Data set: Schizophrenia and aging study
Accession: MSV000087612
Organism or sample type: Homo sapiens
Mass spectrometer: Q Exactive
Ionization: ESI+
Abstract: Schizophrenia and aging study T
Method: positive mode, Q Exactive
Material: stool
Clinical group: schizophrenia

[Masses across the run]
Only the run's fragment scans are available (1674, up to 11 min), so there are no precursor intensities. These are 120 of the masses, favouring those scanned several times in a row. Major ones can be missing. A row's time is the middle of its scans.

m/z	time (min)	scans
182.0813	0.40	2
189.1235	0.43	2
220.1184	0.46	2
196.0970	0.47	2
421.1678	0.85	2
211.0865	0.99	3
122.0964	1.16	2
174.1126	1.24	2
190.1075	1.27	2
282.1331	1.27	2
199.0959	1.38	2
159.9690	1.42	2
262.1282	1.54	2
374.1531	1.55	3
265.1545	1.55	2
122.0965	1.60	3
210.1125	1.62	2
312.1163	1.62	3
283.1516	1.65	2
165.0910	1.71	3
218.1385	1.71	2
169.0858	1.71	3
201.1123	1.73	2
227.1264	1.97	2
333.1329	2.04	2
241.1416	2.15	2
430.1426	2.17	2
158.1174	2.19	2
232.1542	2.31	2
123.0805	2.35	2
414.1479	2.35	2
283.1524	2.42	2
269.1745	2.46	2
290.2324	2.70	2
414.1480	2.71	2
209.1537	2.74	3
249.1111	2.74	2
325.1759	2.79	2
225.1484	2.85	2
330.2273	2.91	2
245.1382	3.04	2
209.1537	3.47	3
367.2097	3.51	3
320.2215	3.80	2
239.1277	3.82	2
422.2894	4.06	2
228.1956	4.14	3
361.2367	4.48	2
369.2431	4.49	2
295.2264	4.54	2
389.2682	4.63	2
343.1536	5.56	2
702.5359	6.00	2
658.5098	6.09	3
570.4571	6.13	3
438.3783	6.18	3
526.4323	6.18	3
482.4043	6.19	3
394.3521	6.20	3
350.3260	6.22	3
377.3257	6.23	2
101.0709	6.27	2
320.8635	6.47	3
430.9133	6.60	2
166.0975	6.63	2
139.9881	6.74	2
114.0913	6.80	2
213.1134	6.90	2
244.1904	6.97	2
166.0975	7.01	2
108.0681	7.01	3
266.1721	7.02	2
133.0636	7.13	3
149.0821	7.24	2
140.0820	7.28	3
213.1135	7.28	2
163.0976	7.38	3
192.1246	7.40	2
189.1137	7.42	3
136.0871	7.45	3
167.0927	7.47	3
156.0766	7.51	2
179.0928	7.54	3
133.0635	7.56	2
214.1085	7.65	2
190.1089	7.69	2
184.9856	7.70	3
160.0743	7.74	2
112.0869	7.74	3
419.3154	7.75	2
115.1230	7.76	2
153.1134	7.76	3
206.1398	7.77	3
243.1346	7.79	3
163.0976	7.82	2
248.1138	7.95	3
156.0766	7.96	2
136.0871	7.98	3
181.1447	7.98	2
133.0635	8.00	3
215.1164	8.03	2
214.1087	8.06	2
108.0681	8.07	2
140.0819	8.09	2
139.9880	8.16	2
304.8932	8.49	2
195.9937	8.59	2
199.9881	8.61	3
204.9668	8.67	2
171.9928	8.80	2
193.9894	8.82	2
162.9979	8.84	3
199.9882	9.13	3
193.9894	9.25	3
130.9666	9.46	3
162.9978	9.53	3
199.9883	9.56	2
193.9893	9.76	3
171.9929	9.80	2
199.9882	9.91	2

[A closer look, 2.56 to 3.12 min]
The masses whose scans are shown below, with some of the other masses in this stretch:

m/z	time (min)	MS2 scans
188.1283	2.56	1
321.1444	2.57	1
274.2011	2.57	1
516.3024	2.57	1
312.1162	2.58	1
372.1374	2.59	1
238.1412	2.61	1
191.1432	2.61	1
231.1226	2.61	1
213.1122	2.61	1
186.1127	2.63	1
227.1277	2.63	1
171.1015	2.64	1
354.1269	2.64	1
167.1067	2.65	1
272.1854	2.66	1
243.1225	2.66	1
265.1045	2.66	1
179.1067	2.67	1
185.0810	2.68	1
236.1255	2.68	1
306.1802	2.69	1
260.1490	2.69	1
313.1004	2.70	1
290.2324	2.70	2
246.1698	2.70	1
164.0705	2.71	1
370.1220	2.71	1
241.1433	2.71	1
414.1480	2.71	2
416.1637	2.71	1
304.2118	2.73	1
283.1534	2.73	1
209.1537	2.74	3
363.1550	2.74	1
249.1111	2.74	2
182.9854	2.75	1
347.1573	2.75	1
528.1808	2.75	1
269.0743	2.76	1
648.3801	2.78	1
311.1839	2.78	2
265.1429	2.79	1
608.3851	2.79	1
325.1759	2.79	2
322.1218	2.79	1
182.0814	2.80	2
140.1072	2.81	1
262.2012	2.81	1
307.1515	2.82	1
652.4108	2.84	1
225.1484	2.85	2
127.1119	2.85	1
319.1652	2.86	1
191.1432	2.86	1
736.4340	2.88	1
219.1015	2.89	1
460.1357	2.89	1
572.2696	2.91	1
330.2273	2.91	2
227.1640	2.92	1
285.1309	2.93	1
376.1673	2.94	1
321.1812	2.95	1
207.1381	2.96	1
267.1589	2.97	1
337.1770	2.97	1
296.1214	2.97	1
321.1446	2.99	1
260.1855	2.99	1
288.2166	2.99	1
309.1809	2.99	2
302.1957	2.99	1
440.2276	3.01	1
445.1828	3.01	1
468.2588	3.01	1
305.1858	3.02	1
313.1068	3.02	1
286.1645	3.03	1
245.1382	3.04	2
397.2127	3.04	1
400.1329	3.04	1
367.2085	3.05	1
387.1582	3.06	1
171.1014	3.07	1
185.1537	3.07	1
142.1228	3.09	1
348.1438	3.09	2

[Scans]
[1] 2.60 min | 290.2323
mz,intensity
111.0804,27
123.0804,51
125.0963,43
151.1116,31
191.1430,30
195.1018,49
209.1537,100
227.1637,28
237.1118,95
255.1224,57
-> Best ion formula, uncertain: C15H32NO4+. (p = 0.61).
Peak formulas, by exact mass:
- 227.1637 C13H23O3+
- 209.1537 C13H21O2+
- 191.1430 C13H19O+
- 151.1116 C10H15O+
- 125.0963 C8H13O+
- 123.0804 C8H11O+
- 111.0804 C7H11O+

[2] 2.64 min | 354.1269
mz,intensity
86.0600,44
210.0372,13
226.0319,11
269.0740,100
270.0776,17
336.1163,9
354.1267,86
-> Best ion formula, uncertain: C19H20N3O2S+. (p = 0.51).
Peak formulas, by exact mass:
- 354.1267 precursor
- 336.1163 C19H18N3OS+ (loss of H2O)
- 269.0740 C15H13N2OS+ (loss of C4H7NO)
- 226.0319 C13H8NOS+
- 210.0372 C13H8NS+
- 86.0600 C4H8NO+

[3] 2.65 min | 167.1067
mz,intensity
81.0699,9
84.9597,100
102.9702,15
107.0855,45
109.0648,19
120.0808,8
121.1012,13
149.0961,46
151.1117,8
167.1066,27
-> The ion is C10H15O2+. (p = 1.00).
Peak formulas, by exact mass:
- 167.1066 precursor
- 149.0961 C10H13O+ (loss of H2O)
- 121.1012 C9H13+ (loss of CH2O2)
- 109.0648 C7H9O+ (loss of C3H6O)
- 107.0855 C8H11+ (loss of C2H4O2)
- 81.0699 C6H9+ (loss of C4H6O2)

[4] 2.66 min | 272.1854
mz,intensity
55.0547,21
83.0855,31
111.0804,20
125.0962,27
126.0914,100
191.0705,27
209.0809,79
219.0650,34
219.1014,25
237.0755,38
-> The ion is C14H26NO4+. (p = 0.98). Class: Fatty Acyls. This scan alone may not settle the call.
Peak formulas, by exact mass:
- 126.0914 C7H12NO+
- 125.0962 C8H13O+
- 111.0804 C7H11O+
- 83.0855 C6H11+
- 55.0547 C4H7+

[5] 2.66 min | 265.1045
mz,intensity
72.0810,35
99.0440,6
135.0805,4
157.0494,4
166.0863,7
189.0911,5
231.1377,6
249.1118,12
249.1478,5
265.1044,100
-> The ion is C12H18NaO5+. This ion alone may not settle the call.

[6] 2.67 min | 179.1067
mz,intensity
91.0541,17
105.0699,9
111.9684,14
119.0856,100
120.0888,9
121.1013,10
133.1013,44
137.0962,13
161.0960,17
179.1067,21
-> The ion is C11H15O2+. (p = 1.00).
Peak formulas, by exact mass:
- 179.1067 precursor
- 161.0960 C11H13O+ (loss of H2O)
- 137.0962 C9H13O+ (loss of C2H2O)
- 133.1013 C10H13+ (loss of CH2O2)
- 121.1013 C9H13+ (loss of C2H2O2)
- 119.0856 C9H11+ (loss of C2H4O2)
- 105.0699 C8H9+ (loss of C3H6O2)
- 91.0541 C7H7+ (loss of C4H8O2)

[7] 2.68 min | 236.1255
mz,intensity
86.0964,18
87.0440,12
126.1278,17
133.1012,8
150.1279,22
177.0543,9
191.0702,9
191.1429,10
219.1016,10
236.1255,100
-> The ion is C11H19NNaO3+. This ion alone may not settle the call. (p = 0.94).
Peak formulas, by exact mass:
- 236.1255 precursor
- 150.1279 C10H16N+ (loss of CH3NaO3)
- 133.1012 C10H13+
- 126.1278 C8H16N+
- 87.0440 C4H7O2+
- 86.0964 C5H12N+

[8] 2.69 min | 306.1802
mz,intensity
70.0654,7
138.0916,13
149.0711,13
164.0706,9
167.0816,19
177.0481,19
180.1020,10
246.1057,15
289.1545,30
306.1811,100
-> Best ion formula, uncertain: C16H24N3O3+. This scan alone may not settle the call. (p = 0.82).
Peak formulas, by exact mass:
- 306.1811 precursor
- 289.1545 C16H21N2O3+ (loss of NH3)
- 180.1020 C10H14NO2+
- 167.0816 C8H11N2O2+
- 164.0706 C9H10NO2+
- 149.0711 C8H9N2O+
- 138.0916 C8H12NO+
- 70.0654 C4H8N+

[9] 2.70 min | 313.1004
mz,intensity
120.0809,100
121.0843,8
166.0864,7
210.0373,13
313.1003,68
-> Best ion formula, uncertain: C17H17N2O2S+. (p = 0.57).
Peak formulas, by exact mass:
- 313.1003 precursor
- 210.0373 C13H8NS+
- 166.0864 C9H12NO2+
- 120.0809 C8H10N+

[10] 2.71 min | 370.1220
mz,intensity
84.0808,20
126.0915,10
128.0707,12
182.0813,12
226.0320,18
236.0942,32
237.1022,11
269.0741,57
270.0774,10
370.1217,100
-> Likely formula C19H19N3O3S ([M+H]+, ion C19H20N3O3S+). This scan alone may not settle the call. (p = 0.79).
Peak formulas, by exact mass:
- 370.1217 precursor
- 269.0741 C15H13N2OS+
- 237.1022 C15H13N2O+
- 236.0942 C15H12N2O+•
- 226.0320 C13H8NOS+
- 182.0813 C9H12NO3+
- 128.0707 C6H10NO2+
- 126.0915 C7H12NO+
- 84.0808 C5H10N+
Ranked candidates for C19H19N3O3S [M+H]+:
- 0.14 O=C(O)CN1CCN(C2=Nc3ccc(O)cc3Sc3ccccc32)CC1 (in silico)
- 0.86 not listed

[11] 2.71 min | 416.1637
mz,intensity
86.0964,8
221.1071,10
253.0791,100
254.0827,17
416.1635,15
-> Likely formula C21H25N3O4S ([M+H]+, ion C21H26N3O4S+). (p = 0.96).
Peak formulas, by exact mass:
- 416.1635 precursor
- 253.0791 C15H13N2S+
- 221.1071 C15H13N2+
- 86.0964 C5H12N+

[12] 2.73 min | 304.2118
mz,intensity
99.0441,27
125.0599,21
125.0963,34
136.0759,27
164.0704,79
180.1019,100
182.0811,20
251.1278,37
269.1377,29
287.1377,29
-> The ion is C15H30NO5+. This scan alone may not settle the call. (p = 0.97).
Peak formulas, by exact mass:
- 164.0704 C9H10NO2+
- 136.0759 C8H10NO+
- 125.0963 C8H13O+
- 125.0599 C7H9O2+
- 99.0441 C5H7O2+

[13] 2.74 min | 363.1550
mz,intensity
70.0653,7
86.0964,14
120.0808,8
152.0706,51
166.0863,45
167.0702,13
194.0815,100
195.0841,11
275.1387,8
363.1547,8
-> Best ion formula, uncertain: C18H23N2O6+. (p = 0.50).
Peak formulas, by exact mass:
- 363.1547 precursor
- 275.1387 C15H19N2O3+ (loss of C3H4O3)
- 194.0815 C10H12NO3+
- 167.0702 C9H11O3+
- 166.0863 C9H12NO2+
- 152.0706 C8H10NO2+
- 120.0808 C8H10N+
- 86.0964 C5H12N+
- 70.0653 C4H8N+

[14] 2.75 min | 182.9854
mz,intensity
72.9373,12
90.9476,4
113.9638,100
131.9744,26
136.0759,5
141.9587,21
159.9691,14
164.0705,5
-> Likely inorganic or metal-containing ion. (p = 0.80)

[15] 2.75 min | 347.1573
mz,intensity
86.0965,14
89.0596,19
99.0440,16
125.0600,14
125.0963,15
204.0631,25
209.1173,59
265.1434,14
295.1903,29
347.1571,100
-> Best ion formula, uncertain: C16H24N2NaO5+. This scan alone may not settle the call. (p = 0.73).
Peak formulas, by exact mass:
- 347.1571 precursor
- 265.1434 C15H21O4+ (loss of CH3N2NaO)
- 209.1173 C12H17O3+
- 204.0631 C9H11NNaO3+
- 125.0963 C8H13O+
- 125.0600 C7H9O2+
- 99.0440 C5H7O2+
- 89.0596 C4H9O2+
- 86.0965 C5H12N+

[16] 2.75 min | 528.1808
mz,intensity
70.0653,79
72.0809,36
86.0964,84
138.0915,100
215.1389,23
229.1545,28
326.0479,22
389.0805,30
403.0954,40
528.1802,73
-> Ranked ion formulas (unconfirmed): C26H30N3O7S+, score 0.14. Small ions: 138.0915 C8H12NO+, 86.0964 C5H12N+, 72.0809 C4H10N+, 70.0653 C4H8N+.

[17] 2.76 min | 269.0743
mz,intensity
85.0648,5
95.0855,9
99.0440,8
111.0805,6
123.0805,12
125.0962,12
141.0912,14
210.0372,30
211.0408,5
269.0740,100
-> Best ion formula, uncertain: C15H13N2OS+. Possibly formed in the source.

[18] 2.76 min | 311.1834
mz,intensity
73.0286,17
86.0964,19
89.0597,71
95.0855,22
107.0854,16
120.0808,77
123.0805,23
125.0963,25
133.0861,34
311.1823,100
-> Small ions: 133.0861 C6H13O3+, 125.0963 C8H13O+, 123.0805 C8H11O+, 120.0808 C8H10N+, 107.0854 C8H11+, 95.0855 C7H11+, 89.0597 C4H9O2+, 86.0964 C5H12N+, 73.0286 C3H5O2+.

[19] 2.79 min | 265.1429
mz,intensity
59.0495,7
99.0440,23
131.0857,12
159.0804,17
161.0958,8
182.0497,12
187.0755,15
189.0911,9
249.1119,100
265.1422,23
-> Best ion formula, uncertain: C15H21O4+. This scan alone may not settle the call. (p = 0.83).
Peak formulas, by exact mass:
- 265.1422 precursor
- 249.1119 C14H17O4+ (loss of CH4)
- 189.0911 C12H13O2+ (loss of C3H8O2)
- 187.0755 C12H11O2+
- 161.0958 C11H13O+
- 159.0804 C11H11O+
- 131.0857 C10H11+
- 99.0440 C5H7O2+
- 59.0495 C3H7O+

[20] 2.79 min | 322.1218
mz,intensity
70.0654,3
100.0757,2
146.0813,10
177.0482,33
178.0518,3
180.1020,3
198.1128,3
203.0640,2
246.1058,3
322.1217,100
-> Likely formula C15H19N3O3S ([M+H]+, ion C15H20N3O3S+). (p = 0.97).
Peak formulas, by exact mass:
- 322.1217 precursor
- 246.1058 C13H16N3S+ (loss of C2H4O3)
- 203.0640 C11H11N2S+
- 198.1128 C10H16NO3+
- 180.1020 C10H14NO2+
- 177.0482 C9H9N2S+
- 146.0813 C6H12NO3+
- 100.0757 C5H10NO+
- 70.0654 C4H8N+
Ranked candidates for C15H19N3O3S [M+H]+:
- 0.23 O=C(O)COCCN1CCN(c2nsc3ccccc23)CC1 (in silico)
- 0.77 not listed

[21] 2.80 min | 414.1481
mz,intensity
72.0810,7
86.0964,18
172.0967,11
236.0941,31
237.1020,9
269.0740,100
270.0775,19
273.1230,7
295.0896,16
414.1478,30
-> Likely formula C21H23N3O4S ([M+H]+, ion C21H24N3O4S+). (p = 0.91).
Peak formulas, by exact mass:
- 414.1478 precursor
- 295.0896 C17H15N2OS+
- 273.1230 C15H17N2O3+
- 269.0740 C15H13N2OS+
- 237.1020 C15H13N2O+
- 172.0967 C8H14NO3+
- 86.0964 C5H12N+
- 72.0810 C4H10N+
Ranked candidates for C21H23N3O4S [M+H]+:
- 0.07 O=C(O)COCCN1CCN(C2=Nc3ccc(O)cc3Sc3ccccc32)CC1 (in silico)
- 0.03 O=C(O)COCCN1CCN(C2=Nc3ccccc3Sc3ccc(O)cc32)CC1 (in silico)
- 0.03 O=C(O)COCCN1CCN(C2=Nc3cccc(O)c3Sc3ccccc32)CC1 (in silico)
- 0.87 not listed

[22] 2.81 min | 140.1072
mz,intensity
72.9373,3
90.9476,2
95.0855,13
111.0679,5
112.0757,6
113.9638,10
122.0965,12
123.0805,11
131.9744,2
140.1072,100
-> The ion is C8H14NO+. (p = 0.91).
Peak formulas, by exact mass:
- 140.1072 precursor
- 123.0805 C8H11O+ (loss of NH3)
- 122.0965 C8H12N+ (loss of H2O)
- 112.0757 C6H10NO+ (loss of C2H4)
- 95.0855 C7H11+ (loss of CH3NO)

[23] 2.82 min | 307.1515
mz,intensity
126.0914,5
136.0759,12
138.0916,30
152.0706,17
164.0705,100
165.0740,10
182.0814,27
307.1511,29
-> The ion is C15H24NaO5+. This ion alone may not settle the call. Much of the strong signal is not assigned to this ion.

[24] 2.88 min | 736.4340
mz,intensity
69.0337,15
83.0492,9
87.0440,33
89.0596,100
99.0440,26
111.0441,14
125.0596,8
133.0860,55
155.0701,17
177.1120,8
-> Likely formula C32H62O17 ([M+NH4]+, ion C32H66NO17+). (p = 0.87).
Peak formulas, by exact mass:
- 177.1120 C8H17O4+
- 155.0701 C8H11O3+
- 133.0860 C6H13O3+
- 125.0596 C7H9O2+
- 111.0441 C6H7O2+
- 99.0440 C5H7O2+
- 89.0596 C4H9O2+
- 87.0440 C4H7O2+
- 83.0492 C5H7O+
- 69.0337 C4H5O+
Ranked candidates for C32H62O17 [M+NH4]+:
- 0.12 OCCOCCOCCOCCOCCOCCOCCOC1COC2C(OCCOCCOCCOCCOCCOCCO)COC12 (in silico)
- 0.88 not listed

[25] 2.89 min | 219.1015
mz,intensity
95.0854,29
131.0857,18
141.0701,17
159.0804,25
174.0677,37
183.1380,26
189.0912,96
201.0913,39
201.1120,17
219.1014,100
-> The ion is C13H15O3+. (p = 1.00).
Peak formulas, by exact mass:
- 219.1014 precursor
- 201.0913 C13H13O2+ (loss of H2O)
- 189.0912 C12H13O2+ (loss of CH2O)
- 174.0677 C11H10O2+•
- 159.0804 C11H11O+ (loss of C2H4O2)
- 141.0701 C11H9+ (loss of C2H6O3)
- 131.0857 C10H11+ (loss of C3H4O3)
- 95.0854 C7H11+

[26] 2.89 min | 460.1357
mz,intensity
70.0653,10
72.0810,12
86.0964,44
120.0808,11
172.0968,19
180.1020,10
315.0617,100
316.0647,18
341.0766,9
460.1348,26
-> Ranked ion formulas (unconfirmed): C22H26N3O4S2+, score 0.76. The first would be C22H25N3O4S2 as [M+H]+. Assuming C22H26N3O4S2+: assigned product ions: 315.0617 C16H15N2OS2+, 180.1020 C10H14NO2+, 172.0968 C8H14NO3+, 120.0808 C8H10N+, 86.0964 C5H12N+, 72.0810 C4H10N+, 70.0653 C4H8N+.

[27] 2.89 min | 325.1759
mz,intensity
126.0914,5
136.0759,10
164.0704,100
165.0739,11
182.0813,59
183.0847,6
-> Best ion formula, uncertain: C16H25N2O5+. This ion alone may not settle the call. (p = 0.78).
Peak formulas, by exact mass:
- 182.0813 C9H12NO3+
- 164.0704 C9H10NO2+
- 136.0759 C8H10NO+
- 126.0914 C7H12NO+

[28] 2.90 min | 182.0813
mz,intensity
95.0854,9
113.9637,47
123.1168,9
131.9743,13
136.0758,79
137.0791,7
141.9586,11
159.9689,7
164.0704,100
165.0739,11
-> Likely formula C9H11NO3 ([M+H]+, ion C9H12NO3+). (p = 0.90).
Peak formulas, by exact mass:
- 164.0704 C9H10NO2+ (loss of H2O)
- 136.0758 C8H10NO+ (loss of CH2O2)
- 95.0854 C7H11+ (loss of C2HNO3)

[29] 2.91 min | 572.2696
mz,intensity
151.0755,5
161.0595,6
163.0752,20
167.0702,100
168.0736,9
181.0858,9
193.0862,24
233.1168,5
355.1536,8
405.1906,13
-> Tentatively Ssioriside, COc1cc(CC(CO)C(COC2OCC(O)C(O)C2O)Cc2cc(OC)c(O)c(OC)c2)cc(OC)c1O or a related isomer (C27H38O12, [M+NH4]+). (p = 0.69).
Peak formulas, by exact mass:
- 405.1906 C22H29O7+
- 233.1168 C14H17O3+
- 193.0862 C11H13O3+
- 181.0858 C10H13O3+
- 167.0702 C9H11O3+
- 163.0752 C10H11O2+
- 161.0595 C10H9O2+
- 151.0755 C9H11O2+

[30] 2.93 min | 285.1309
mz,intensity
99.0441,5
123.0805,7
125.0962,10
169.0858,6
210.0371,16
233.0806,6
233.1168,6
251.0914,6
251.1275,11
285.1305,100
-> Small ions: 125.0962 C8H13O+, 123.0805 C8H11O+, 99.0441 C5H7O2+.

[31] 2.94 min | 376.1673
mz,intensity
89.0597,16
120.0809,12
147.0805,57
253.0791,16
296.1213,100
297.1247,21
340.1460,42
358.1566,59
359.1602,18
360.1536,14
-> Ranked ion formulas (unconfirmed): C19H23FN3O4+, score 0.34. Precursor loses H2O to 358.1566, 2 H2O to 340.1460. Small ions: 120.0809 C8H10N+, 89.0597 C4H9O2+.

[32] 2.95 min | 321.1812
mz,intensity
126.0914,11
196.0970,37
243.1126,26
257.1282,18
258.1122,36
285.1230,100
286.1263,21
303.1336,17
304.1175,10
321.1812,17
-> Best ion formula, uncertain: C17H25N2O4+. This scan alone may not settle the call.

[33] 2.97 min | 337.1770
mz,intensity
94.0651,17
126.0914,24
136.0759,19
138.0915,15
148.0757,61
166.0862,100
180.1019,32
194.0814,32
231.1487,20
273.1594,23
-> Likely formula C17H24N2O5 ([M+H]+, ion C17H25N2O5+). (p = 0.83).
Peak formulas, by exact mass:
- 273.1594 C16H21N2O2+ (loss of CH2O2 + H2O)
- 231.1487 C14H19N2O+
- 194.0814 C10H12NO3+
- 180.1019 C10H14NO2+
- 166.0862 C9H12NO2+
- 148.0757 C9H10NO+
- 138.0915 C8H12NO+
- 136.0759 C8H10NO+
- 126.0914 C7H12NO+
- 94.0651 C6H8N+

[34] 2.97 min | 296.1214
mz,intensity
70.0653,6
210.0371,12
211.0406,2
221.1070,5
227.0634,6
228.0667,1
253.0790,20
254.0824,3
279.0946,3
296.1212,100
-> Level 2: C17H17N3S | [M+H]+ | c1ccc2c(c1)N=C(N1CCNCC1)c1ccccc1S2.
Peak formulas, by exact mass:
- 296.1212 precursor
- 279.0946 C17H15N2S+ (loss of NH3)
- 253.0790 C15H13N2S+ (loss of C2H5N)
- 227.0634 C13H11N2S+ (loss of C4H7N)
- 221.1070 C15H13N2+ (loss of C2H5NS)
- 210.0371 C13H8NS+ (*C1=Nc2ccccc2Sc2ccccc21)
- 70.0653 C4H8N+

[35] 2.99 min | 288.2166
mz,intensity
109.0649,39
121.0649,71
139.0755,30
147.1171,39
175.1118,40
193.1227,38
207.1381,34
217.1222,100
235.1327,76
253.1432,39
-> Best ion formula, uncertain: C15H30NO4+. This scan alone may not settle the call. (p = 0.78).
Peak formulas, by exact mass:
- 207.1381 C13H19O2+
- 193.1227 C12H17O2+
- 175.1118 C12H15O+
- 147.1171 C11H15+
- 139.0755 C8H11O2+
- 121.0649 C8H9O+
- 109.0649 C7H9O+

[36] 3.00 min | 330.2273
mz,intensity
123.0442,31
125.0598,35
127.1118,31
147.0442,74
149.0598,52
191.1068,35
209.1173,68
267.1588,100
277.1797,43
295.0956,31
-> Best ion formula, uncertain: C17H32NO5+. (p = 0.86).
Peak formulas, by exact mass:
- 277.1797 C17H25O3+ (loss of 2 H2O + NH3)
- 267.1588 C15H23O4+
- 149.0598 C9H9O2+
- 147.0442 C9H7O2+
- 127.1118 C8H15O+
- 125.0598 C7H9O2+
- 123.0442 C7H7O2+
Ranked candidates for C17H28O5 [M+NH4]+:
- 0.26 Arteether, CCOC1OC2OC3(C)CCC4C(C)CCC(C1C)C24OO3
- 0.74 not listed

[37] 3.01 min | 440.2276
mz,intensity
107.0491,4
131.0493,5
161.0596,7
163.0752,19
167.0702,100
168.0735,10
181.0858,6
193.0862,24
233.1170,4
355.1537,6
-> Tentatively 5,5'-Dimethoxysecoisolariciresinol, COc1cc(CC(CO)C(CO)Cc2cc(OC)c(O)c(OC)c2)cc(OC)c1O (C22H30O8, [M+NH4]+). (p = 0.54).
Peak formulas, by exact mass:
- 355.1537 C21H23O5+
- 233.1170 C14H17O3+
- 193.0862 C11H13O3+
- 181.0858 C10H13O3+
- 167.0702 C9H11O3+
- 163.0752 C10H11O2+
- 161.0596 C10H9O2+
- 131.0493 C9H7O+
- 107.0491 C7H7O+
Ranked candidates for C22H30O8 [M+NH4]+:
- 0.54 5,5'-Dimethoxysecoisolariciresinol, COc1cc(CC(CO)C(CO)Cc2cc(OC)c(O)c(OC)c2)cc(OC)c1O
- 0.46 not listed

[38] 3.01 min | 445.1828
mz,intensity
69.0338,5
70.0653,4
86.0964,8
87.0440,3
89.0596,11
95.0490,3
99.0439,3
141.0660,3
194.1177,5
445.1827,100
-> Elutes with scan 37, and together they fit one molecule, C22H30O8, as [M+NH4]+ there and [M+Na]+ here. Without that clue: Ranked ion formulas (unconfirmed): C20H25N6O6+, score 0.39. Small ions: 141.0660 C6H9N2O2+, 99.0439 C5H7O2+, 95.0490 C6H7O+, 89.0596 C4H9O2+, 87.0440 C4H7O2+, 86.0964 C5H12N+, 70.0653 C4H8N+, 69.0338 C4H5O+.

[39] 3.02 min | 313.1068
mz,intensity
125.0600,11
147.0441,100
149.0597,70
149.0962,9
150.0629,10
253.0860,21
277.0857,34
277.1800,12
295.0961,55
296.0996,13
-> The ion is C18H17O5+. (p = 1.00).
Peak formulas, by exact mass:
- 295.0961 C18H15O4+ (loss of H2O)
- 277.0857 C18H13O3+ (loss of 2 H2O)
- 253.0860 C16H13O3+ (loss of C2H4O2)
- 149.0962 C10H13O+
- 149.0597 C9H9O2+
- 147.0441 C9H7O2+
- 125.0600 C7H9O2+

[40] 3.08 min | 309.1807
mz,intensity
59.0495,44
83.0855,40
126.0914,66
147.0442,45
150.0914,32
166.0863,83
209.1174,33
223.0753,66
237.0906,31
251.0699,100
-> Best ion formula, uncertain: C16H25N2O4+. This scan alone may not settle the call. (p = 0.87).
Peak formulas, by exact mass:
- 209.1174 C12H17O3+
- 166.0863 C9H12NO2+
- 150.0914 C9H12NO+
- 147.0442 C9H7O2+
- 126.0914 C7H12NO+
- 83.0855 C6H11+
- 59.0495 C3H7O+

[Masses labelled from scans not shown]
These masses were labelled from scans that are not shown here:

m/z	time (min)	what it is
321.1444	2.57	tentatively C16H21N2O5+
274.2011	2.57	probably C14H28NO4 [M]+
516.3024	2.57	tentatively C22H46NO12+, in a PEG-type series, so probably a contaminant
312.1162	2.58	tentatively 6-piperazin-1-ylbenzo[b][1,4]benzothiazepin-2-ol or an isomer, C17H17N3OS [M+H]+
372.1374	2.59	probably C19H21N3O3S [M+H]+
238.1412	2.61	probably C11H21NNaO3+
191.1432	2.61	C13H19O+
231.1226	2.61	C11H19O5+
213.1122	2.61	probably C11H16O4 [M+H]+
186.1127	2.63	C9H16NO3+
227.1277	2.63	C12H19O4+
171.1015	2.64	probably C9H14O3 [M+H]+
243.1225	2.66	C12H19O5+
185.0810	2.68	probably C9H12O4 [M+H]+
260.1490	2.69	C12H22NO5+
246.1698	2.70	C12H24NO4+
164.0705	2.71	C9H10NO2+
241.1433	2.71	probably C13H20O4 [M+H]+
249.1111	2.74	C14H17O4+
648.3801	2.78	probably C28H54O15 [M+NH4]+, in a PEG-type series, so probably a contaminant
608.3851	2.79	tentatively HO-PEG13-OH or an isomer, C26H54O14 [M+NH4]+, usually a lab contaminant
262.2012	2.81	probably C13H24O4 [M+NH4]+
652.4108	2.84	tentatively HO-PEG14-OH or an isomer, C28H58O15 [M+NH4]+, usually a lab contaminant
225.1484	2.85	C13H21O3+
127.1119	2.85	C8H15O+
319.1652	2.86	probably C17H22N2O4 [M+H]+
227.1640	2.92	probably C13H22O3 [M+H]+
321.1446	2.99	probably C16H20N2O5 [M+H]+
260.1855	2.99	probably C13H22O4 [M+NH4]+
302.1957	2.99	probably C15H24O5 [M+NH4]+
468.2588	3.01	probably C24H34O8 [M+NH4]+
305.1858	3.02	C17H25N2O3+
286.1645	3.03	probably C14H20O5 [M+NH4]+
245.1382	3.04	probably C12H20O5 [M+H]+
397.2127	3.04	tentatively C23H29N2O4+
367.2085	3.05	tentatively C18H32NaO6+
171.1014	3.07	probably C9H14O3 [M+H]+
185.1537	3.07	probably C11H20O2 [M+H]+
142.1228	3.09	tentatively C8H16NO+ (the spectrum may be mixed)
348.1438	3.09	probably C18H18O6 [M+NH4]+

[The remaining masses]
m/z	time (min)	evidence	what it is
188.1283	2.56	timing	probably [M+NH4]+ of the molecule that gives 171.1015 (C9H14O3)
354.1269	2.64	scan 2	tentatively C19H20N3O2S+
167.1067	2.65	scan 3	C10H15O2+
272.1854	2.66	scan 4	probably C14H26NO4+
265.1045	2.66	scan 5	probably C12H18NaO5+
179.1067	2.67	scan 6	C11H15O2+
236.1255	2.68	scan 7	probably C11H19NNaO3+
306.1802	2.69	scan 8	tentatively C16H24N3O3+
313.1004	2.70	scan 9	tentatively C17H17N2O2S+
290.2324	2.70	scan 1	tentatively C15H32NO4+
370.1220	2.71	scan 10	probably C19H19N3O3S [M+H]+
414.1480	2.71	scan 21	probably C21H23N3O4S [M+H]+
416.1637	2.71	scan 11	probably C21H25N3O4S [M+H]+
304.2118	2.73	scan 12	probably C15H30NO5+
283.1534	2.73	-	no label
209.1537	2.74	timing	probably [M+H-2H2O]+ of the molecule that gives 262.2012 (C13H24O4)
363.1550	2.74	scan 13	tentatively C18H23N2O6+
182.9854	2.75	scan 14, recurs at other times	probably an inorganic or metal-containing ion (perhaps background, or a peak's tail)
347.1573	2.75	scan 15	tentatively C16H24N2NaO5+
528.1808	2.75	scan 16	no label
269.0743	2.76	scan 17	tentatively C15H13N2OS+
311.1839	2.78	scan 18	no label
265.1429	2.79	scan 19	tentatively C15H21O4+
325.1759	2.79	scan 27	tentatively C16H25N2O5+
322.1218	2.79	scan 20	probably C15H19N3O3S [M+H]+
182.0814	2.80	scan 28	probably C9H11NO3 [M+H]+
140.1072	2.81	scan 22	C8H14NO+
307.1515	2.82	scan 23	probably C15H24NaO5+ (the spectrum may be mixed)
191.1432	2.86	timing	probably [M+H-2H2O]+ of the molecule that gives 227.1640 (C13H22O3)
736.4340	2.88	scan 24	probably C32H62O17 [M+NH4]+
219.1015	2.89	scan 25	C13H15O3+
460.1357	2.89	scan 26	no label
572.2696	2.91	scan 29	tentatively Ssioriside or an isomer, C27H38O12 [M+NH4]+
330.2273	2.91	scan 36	tentatively C17H32NO5+
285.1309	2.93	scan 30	no label
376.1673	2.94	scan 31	no label
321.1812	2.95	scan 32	tentatively C17H25N2O4+
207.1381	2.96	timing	probably [M+H-2H2O]+ of the molecule that gives 260.1855 (C13H22O4)
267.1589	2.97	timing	probably [M+H-H2O]+ of the molecule that gives 302.1957 (C15H24O5)
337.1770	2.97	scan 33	probably C17H24N2O5 [M+H]+
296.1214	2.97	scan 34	putatively c1ccc2c(c1)N=C(N1CCNCC1)c1ccccc1S2, C17H17N3S [M+H]+
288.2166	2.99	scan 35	tentatively C15H30NO4+
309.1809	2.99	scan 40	tentatively C16H25N2O4+
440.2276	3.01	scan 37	tentatively 5,5'-Dimethoxysecoisolariciresinol, C22H30O8 [M+NH4]+
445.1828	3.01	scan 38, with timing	probably [M+Na]+ of the molecule that gives 440.2276 (tentatively 5,5'-Dimethoxysecoisolariciresinol)
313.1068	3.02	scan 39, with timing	probably [M+H-H2O]+ of the molecule that gives 348.1438 (C18H18O6)
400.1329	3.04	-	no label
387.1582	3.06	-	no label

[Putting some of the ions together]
- At 2.64 min, 2 masses probably come from one molecule, C9H14O3: 171.1015 [M+H]+ and 188.1283 [M+NH4]+.
- At 2.81 min, 2 masses probably come from one molecule, C13H24O4: 262.2012 [M+NH4]+ and 209.1537 [M+H-2H2O]+.
- At 2.92 min, 2 masses probably come from one molecule, C13H22O3: 227.1640 [M+H]+ and 191.1432 [M+H-2H2O]+.
- At 2.99 min, 2 masses probably come from one molecule, C13H22O4: 260.1855 [M+NH4]+ and 207.1381 [M+H-2H2O]+.
- At 2.99 min, 2 masses probably come from one molecule, C15H24O5: 302.1957 [M+NH4]+ and 267.1589 [M+H-H2O]+.
- At 3.01 min, 2 masses probably come from one molecule, tentatively 5,5'-Dimethoxysecoisolariciresinol (C22H30O8): 440.2276 [M+NH4]+ and 445.1828 [M+Na]+.
- At 3.09 min, 2 masses probably come from one molecule, C18H18O6: 348.1438 [M+NH4]+ and 313.1068 [M+H-H2O]+.